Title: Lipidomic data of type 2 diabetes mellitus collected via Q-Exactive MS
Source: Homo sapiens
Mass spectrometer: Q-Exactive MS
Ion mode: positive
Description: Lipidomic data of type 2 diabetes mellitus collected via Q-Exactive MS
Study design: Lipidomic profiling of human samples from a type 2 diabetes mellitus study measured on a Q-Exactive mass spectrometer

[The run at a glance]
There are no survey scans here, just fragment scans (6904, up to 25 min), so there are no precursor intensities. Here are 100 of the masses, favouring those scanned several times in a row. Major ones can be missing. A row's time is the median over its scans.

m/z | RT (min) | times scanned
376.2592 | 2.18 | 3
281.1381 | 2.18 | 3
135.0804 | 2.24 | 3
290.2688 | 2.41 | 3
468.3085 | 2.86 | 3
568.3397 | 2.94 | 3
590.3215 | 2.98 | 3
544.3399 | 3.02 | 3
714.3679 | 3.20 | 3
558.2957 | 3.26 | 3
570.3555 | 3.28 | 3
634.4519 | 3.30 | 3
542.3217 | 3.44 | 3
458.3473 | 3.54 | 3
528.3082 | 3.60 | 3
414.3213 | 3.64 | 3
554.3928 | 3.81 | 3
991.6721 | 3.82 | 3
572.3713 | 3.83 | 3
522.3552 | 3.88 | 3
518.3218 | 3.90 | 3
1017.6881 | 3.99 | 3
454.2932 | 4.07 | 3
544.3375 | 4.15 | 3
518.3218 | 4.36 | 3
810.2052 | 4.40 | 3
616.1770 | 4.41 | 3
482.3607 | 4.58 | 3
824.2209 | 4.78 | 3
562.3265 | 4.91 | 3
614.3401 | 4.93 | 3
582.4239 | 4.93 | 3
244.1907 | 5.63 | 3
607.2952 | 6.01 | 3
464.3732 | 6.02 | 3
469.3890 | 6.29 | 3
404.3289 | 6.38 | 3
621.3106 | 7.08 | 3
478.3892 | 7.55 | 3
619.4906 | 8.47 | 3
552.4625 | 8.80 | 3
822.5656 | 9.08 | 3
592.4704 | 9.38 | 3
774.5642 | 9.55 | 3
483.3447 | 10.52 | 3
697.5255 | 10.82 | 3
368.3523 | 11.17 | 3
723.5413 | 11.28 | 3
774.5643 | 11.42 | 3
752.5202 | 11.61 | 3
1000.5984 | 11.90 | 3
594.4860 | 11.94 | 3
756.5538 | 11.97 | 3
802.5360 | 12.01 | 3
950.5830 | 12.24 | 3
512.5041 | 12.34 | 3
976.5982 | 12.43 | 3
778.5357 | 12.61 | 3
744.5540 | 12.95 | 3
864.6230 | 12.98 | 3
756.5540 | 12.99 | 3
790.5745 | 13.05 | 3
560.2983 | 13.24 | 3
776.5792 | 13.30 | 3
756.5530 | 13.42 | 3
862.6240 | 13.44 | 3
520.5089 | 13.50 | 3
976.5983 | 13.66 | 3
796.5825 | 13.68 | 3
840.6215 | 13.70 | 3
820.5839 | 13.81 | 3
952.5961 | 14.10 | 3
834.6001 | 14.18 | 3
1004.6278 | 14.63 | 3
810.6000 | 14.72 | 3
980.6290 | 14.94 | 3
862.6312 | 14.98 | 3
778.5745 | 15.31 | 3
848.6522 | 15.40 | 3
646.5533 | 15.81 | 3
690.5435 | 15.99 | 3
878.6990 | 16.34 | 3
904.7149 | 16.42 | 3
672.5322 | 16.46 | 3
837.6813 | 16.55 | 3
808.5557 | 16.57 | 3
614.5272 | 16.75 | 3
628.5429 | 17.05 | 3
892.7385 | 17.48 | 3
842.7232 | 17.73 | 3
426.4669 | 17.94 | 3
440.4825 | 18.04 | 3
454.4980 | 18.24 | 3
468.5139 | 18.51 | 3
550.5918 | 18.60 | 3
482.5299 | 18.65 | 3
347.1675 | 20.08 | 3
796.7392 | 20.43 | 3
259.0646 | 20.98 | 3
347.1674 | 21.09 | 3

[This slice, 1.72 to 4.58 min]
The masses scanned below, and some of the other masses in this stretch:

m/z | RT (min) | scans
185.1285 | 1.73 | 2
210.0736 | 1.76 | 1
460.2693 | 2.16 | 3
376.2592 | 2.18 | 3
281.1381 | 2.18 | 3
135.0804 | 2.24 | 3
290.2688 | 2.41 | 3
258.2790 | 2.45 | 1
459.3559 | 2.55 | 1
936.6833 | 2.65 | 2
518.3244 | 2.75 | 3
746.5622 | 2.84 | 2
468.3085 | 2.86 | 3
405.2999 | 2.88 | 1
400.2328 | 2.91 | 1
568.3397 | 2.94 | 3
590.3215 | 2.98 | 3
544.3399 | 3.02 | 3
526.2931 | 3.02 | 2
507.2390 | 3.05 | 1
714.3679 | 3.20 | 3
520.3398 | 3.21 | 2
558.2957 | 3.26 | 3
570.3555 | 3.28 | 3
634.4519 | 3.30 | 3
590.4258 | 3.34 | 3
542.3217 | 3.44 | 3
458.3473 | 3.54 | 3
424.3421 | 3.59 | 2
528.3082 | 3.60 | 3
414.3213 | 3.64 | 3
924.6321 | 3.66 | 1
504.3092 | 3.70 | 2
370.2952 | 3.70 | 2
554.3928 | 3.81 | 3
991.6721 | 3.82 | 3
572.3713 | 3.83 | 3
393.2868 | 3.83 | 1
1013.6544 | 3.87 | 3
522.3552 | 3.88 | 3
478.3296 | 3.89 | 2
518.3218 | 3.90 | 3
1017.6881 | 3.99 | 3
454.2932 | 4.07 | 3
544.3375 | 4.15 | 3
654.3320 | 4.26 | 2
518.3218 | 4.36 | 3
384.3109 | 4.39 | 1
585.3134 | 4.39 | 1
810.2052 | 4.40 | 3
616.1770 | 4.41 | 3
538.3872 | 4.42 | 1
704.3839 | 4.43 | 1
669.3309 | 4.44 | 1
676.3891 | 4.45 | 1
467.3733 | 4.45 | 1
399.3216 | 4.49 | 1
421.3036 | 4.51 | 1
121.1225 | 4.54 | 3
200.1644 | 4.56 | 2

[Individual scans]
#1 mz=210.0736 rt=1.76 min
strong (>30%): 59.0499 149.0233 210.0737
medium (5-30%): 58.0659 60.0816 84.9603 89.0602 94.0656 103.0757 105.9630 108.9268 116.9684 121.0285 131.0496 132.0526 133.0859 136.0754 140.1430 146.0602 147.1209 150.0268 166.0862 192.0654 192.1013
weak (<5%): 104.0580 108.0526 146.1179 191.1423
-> Ion formula probably C8H13NNaO4+. Another ion of the same compound would help confirm this.

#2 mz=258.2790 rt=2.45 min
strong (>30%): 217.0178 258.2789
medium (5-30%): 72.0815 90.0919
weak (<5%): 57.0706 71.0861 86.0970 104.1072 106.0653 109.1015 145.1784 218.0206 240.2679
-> Ion formula probably C16H36NO+.

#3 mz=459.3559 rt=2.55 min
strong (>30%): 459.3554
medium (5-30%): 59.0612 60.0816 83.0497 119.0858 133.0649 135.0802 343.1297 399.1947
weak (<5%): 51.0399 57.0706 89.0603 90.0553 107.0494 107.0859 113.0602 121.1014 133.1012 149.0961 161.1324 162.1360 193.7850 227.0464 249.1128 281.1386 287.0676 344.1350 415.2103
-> Small ions: 133.1012 C10H13+, 133.0649 C9H9O+, 119.0858 C9H11+, 107.0859 C8H11+, 107.0494 C7H7O+, 90.0553 C3H8NO2+, 89.0603 C4H9O2+, 83.0497 C5H7O+.

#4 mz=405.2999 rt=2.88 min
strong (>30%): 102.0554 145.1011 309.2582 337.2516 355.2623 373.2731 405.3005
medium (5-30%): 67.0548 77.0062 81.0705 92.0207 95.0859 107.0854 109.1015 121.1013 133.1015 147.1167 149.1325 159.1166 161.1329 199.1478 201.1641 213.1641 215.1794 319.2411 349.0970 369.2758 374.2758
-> [M+H]+ of C25H40O4; best candidate, uncertain: methyl (3alpha)-3-hydroxy-12-oxocholan-24-oate, COC(=O)CCC(C)C1CCC2C3CCC4CC(O)CCC4(C)C3CC(=O)C12C. Estimated probability 0.52. Likely class: Steroids and steroid derivatives.
Structure candidates for C25H40O4 [M+H]+, most likely first: methyl (3alpha)-3-hydroxy-12-oxocholan-24-oate, COC(=O)CCC(C)C1CCC2C3CCC4CC(O)CCC4(C)C3CC(=O)C12C (52%); COC1CCC2(C)C(CCC3C2CC(=O)C2(C)C(C(C)CCC(=O)O)CCC32)C1 (9%); COC(=O)CCC(C)C1CCC2C3CCC4CCCCC4(C)C3C(O)C(=O)C12C (8%); COC(=O)CCC(C)C1CCC2C3C(=O)CC4CC(O)CCC4(C)C3CCC12C (4%); none of these (27%)
Peaks: 67.0548 C5H7+; 81.0705 C6H9+; 95.0859 C7H11+; 107.0854 C8H11+; 109.1015 C8H13+; 121.1013 C9H13+; 133.1015 C10H13+; 145.1011 C11H13+; 147.1167 C11H15+; 149.1325 C11H17+; 159.1166 C12H15+; 161.1329 C12H17+; 199.1478 C15H19+; 201.1641 C15H21+; 213.1641 C16H21+; 215.1794 C16H23+; 309.2582 C23H33+; 405.3005 precursor

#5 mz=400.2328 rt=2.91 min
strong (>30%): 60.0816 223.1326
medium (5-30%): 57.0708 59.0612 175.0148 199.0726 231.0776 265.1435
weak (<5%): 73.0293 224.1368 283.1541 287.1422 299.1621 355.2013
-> Ion C20H34NO7+, likely [M+H]+ of C20H33NO7; structure open. Estimated probability 0.71.
Peaks: 57.0708 C4H9+; 60.0816 C3H10N+; 223.1326 C13H19O3+; 265.1435 C15H21O4+

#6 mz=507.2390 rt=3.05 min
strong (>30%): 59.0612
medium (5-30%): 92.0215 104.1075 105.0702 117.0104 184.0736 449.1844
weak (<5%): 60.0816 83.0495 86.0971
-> Small ions: 105.0702 C8H9+, 104.1075 C5H14NO+.

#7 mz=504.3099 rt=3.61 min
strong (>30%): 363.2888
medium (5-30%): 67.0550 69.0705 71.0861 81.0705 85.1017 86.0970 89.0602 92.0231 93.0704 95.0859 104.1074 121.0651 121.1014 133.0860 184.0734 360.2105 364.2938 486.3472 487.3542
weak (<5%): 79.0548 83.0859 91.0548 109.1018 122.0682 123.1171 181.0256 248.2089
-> Ion formula probably C25H47NO7P+. A better scan would help confirm this. Estimated probability 0.72.
Peaks: 67.0550 C5H7+; 69.0705 C5H9+; 71.0861 C5H11+; 79.0548 C6H7+; 81.0705 C6H9+; 83.0859 C6H11+; 85.1017 C6H13+; 86.0970 C5H12N+; 91.0548 C7H7+; 93.0704 C7H9+; 95.0859 C7H11+; 104.1074 C5H14NO+; 121.0651 C8H9O+; 121.1014 C9H13+; 184.0734 C5H15NO4P+

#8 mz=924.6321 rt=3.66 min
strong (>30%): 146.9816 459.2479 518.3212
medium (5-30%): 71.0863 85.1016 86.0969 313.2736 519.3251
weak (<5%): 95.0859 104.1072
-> Small ions: 86.0969 C5H12N+, 85.1016 C6H13+, 71.0863 C5H11+.

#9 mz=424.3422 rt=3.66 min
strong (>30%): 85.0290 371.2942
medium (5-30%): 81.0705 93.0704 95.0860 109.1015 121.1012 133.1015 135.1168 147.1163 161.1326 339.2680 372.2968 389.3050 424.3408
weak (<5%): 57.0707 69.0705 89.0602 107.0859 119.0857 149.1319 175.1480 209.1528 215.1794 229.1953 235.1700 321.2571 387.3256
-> Ion formula C25H46NO4+; adduct and structure open.

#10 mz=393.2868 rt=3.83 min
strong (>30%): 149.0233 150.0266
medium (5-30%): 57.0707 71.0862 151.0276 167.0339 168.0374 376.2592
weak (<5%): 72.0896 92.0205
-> Small ions: 149.0233 C8H5O3+, 71.0862 C5H11+.

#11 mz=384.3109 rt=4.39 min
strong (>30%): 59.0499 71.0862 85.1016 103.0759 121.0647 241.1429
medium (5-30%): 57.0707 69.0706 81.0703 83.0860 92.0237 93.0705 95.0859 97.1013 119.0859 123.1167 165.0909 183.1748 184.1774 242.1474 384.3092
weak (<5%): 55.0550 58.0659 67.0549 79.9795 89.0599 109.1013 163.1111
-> Ion C22H42NO4+, likely [M+NH4]+ of C22H38O4; structure open. Estimated probability 0.98.
Structure candidates for C22H38O4 [M+NH4]+, most likely first: CCCCCCC(C)(C)c1ccc(OCCOCCOCCOC)cc1 (in silico) (13%); none of these (87%)
Peaks: 57.0707 C4H9+; 59.0499 C3H7O+; 69.0706 C5H9+; 71.0862 C5H11+; 81.0703 C6H9+; 83.0860 C6H11+; 85.1016 C6H13+; 93.0705 C7H9+; 95.0859 C7H11+; 97.1013 C7H13+; 103.0759 C5H11O2+; 109.1013 C8H13+; 119.0859 C9H11+; 121.0647 C8H9O+; 123.1167 C9H15+; 165.0909 C10H13O2+; 183.1748 C12H23O+; 384.3092 precursor

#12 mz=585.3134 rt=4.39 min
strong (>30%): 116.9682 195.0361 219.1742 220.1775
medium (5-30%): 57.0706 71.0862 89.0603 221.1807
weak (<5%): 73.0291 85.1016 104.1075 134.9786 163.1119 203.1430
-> Small ions: 89.0603 C4H9O2+, 71.0862 C5H11+.

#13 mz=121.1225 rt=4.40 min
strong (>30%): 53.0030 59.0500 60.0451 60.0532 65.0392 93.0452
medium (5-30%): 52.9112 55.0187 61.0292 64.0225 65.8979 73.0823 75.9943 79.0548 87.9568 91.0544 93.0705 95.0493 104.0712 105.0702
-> Unassigned.

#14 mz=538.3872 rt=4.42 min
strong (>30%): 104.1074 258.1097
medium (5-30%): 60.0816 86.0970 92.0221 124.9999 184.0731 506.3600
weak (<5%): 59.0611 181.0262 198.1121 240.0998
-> Probably LPC 19:0, C27H56NO7P, as [M+H]+. Estimated probability 0.76.
Peaks: 60.0816 C3H10N+; 86.0970 C5H12N+; 104.1074 C5H14NO+; 124.9999 C2H6O4P+; 181.0262 C5H10O5P+; 184.0731 C5H15NO4P+; 198.1121 C10H16NO3+

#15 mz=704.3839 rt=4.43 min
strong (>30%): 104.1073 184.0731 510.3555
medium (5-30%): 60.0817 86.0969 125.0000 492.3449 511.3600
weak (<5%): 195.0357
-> Small ions: 104.1073 C5H14NO+, 86.0969 C5H12N+.

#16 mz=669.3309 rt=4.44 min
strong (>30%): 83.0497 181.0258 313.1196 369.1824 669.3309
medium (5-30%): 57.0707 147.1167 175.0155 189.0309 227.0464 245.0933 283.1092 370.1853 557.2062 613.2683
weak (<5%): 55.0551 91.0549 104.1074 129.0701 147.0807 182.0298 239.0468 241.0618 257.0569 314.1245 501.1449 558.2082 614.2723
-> Ion C34H55O9P2+, likely [M+H]+ of C34H54O9P2; structure open. Estimated probability 0.85.
Structure candidates for C34H54O9P2 [M+H]+, most likely first: COP(=O)(OCC1(CO)COP(=O)(Oc2ccc(C(C)(C)C)cc2C(C)(C)C)OC1)Oc1ccc(C(C)(C)C)cc1C(C)(C)C (in silico) (19%); none of these (81%)
Peaks: 55.0551 C4H7+; 57.0707 C4H9+; 83.0497 C5H7O+; 147.1167 C11H15+; 175.0155 C6H8O4P+; 181.0258 C5H10O5P+; 189.0309 C7H10O4P+; 669.3309 precursor

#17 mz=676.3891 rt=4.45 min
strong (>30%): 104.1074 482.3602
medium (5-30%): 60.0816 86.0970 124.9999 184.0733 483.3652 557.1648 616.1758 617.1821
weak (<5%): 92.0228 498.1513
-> Small ions: 104.1074 C5H14NO+, 86.0970 C5H12N+.

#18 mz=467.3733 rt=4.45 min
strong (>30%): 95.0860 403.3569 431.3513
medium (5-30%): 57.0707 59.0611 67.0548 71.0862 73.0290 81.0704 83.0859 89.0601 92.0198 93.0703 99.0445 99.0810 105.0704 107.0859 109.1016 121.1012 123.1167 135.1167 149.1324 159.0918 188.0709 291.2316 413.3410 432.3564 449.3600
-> Ion formula probably C28H51O5+.

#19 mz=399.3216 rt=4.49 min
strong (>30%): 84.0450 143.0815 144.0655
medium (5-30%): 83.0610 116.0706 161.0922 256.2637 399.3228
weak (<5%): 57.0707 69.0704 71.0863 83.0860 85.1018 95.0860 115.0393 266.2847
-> Likely methyl (2S)-5-amino-2-(hexadecanoylamino)-5-oxopentanoate, CCCCCCCCCCCCCCCC(=O)NC(CCC(N)=O)C(=O)OC or a close isomer (C22H42N2O4, [M+H]+). Estimated probability 0.75. Likely class: Carboxylic acids and derivatives.
Peaks: 71.0863 C5H11+; 83.0610 C4H7N2+; 84.0450 C4H6NO+; 95.0860 C7H11+; 116.0706 C5H10NO2+; 143.0815 C6H11N2O2+; 144.0655 C6H10NO3+; 161.0922 C6H13N2O3+; 256.2637 C16H34NO+; 266.2847 C18H36N+; 399.3228 precursor

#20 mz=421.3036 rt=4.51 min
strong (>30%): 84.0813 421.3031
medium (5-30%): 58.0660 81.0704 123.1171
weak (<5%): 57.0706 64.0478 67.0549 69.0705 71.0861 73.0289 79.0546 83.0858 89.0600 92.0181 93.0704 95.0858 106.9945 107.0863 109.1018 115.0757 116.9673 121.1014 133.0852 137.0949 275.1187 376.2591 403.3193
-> Appears at about the same time as scan 19, and together they fit one molecule, C22H42N2O4, as [M+H]+ there and [M+Na]+ here. Likely methyl (2S)-5-amino-2-(hexadecanoylamino)-5-oxopentanoate, CCCCCCCCCCCCCCCC(=O)NC(CCC(N)=O)C(=O)OC or a close isomer (C22H42N2O4, [M+Na]+). Estimated probability 0.70. Likely class: Carboxylic acids and derivatives. Another ion of the same compound would help confirm this.
Peaks: 57.0706 C4H9+; 58.0660 C3H8N+; 67.0549 C5H7+; 69.0705 C5H9+; 71.0861 C5H11+; 79.0546 C6H7+; 81.0704 C6H9+; 83.0858 C6H11+; 84.0813 C5H10N+; 93.0704 C7H9+; 95.0858 C7H11+; 107.0863 C8H11+; 109.1018 C8H13+; 123.1171 C9H15+; 137.0949 C7H14NaO+; 421.3031 precursor

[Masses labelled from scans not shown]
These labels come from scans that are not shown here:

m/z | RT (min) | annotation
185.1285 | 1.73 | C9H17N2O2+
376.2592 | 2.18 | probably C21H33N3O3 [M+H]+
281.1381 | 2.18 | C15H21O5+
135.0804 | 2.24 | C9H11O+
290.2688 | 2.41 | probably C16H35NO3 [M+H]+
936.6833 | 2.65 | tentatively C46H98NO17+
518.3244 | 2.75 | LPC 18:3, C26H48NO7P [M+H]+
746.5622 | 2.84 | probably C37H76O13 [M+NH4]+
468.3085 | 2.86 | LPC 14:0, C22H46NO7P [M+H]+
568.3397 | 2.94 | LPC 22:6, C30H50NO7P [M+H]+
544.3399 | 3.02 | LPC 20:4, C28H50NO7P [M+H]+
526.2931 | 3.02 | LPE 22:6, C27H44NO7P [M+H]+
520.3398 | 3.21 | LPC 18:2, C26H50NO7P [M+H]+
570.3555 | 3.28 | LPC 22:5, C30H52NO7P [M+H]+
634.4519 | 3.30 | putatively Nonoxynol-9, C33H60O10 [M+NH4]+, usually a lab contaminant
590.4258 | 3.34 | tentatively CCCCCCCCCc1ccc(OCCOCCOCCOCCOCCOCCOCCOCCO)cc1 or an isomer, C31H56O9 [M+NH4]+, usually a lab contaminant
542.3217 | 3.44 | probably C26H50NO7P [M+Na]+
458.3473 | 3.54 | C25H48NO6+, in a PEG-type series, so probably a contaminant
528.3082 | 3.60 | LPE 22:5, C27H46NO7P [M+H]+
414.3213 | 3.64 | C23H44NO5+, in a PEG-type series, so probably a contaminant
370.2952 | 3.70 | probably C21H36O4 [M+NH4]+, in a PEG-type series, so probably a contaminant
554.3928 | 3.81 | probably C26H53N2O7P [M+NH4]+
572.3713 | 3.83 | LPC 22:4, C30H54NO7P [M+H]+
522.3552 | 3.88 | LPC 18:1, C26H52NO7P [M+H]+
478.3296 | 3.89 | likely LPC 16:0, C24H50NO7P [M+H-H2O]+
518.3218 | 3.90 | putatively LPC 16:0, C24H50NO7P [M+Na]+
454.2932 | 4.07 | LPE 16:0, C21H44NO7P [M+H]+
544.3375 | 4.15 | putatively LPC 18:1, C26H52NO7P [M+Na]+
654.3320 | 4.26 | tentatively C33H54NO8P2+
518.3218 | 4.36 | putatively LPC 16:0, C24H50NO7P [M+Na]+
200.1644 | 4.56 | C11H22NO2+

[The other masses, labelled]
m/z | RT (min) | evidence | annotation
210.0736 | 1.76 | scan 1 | tentatively C8H13NNaO4+
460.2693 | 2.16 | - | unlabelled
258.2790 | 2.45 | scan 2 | tentatively C16H36NO+
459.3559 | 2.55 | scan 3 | unlabelled
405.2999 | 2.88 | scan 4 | tentatively methyl (3alpha)-3-hydroxy-12-oxocholan-24-oate, C25H40O4 [M+H]+
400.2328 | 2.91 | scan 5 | probably C20H33NO7 [M+H]+
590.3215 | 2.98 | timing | probably [M+Na]+ of the molecule that gives 568.3397 (LPC 22:6)
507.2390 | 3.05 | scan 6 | unlabelled
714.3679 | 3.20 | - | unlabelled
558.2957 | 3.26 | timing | probably [M+K]+ of the molecule that gives 520.3398 (LPC 18:2)
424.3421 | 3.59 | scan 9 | probably C25H46NO4+
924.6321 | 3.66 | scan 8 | unlabelled
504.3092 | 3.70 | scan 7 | tentatively C25H47NO7P+
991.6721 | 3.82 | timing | probably [2M+H]+ of the molecule that gives 518.3218 (putatively LPC 16:0)
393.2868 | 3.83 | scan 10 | unlabelled
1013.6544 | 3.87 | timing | probably [2M+Na]+ of the molecule that gives 518.3218 (putatively LPC 16:0)
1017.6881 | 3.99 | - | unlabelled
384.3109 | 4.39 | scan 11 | probably C22H38O4 [M+NH4]+
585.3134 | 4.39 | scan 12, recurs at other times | unlabelled (perhaps background, or a peak's tail)
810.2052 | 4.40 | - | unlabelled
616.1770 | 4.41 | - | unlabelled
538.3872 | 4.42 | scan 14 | likely LPC 19:0, C27H56NO7P [M+H]+
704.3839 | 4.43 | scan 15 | unlabelled
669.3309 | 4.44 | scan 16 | probably C34H54O9P2 [M+H]+
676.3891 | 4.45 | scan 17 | unlabelled
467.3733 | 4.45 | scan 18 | tentatively C28H51O5+
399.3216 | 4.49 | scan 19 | likely methyl (2S)-5-amino-2-(hexadecanoylamino)-5-oxopentanoate or an isomer, C22H42N2O4 [M+H]+
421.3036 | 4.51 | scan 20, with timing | probably [M+Na]+ of the molecule that gives 399.3216 (C22H42N2O4)
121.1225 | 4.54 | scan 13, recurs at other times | unlabelled (perhaps background, or a peak's tail)

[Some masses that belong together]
- At 2.94 min, 2 masses probably come from one molecule, LPC 22:6 (C30H50NO7P): 568.3397 [M+H]+ and 590.3215 [M+Na]+.
- At 3.21 min, 2 masses probably come from one molecule, LPC 18:2 (C26H50NO7P): 520.3398 [M+H]+ and 558.2957 [M+K]+.
- At 3.90 min, 3 masses probably come from one molecule, putatively LPC 16:0 (C24H50NO7P): 518.3218 [M+Na]+, 991.6721 [2M+H]+ and 1013.6544 [2M+Na]+.
- At 4.49 min, 2 masses probably come from one molecule, likely methyl (2S)-5-amino-2-(hexadecanoylamino)-5-oxopentanoate or an isomer (C22H42N2O4): 399.3216 [M+H]+ and 421.3036 [M+Na]+.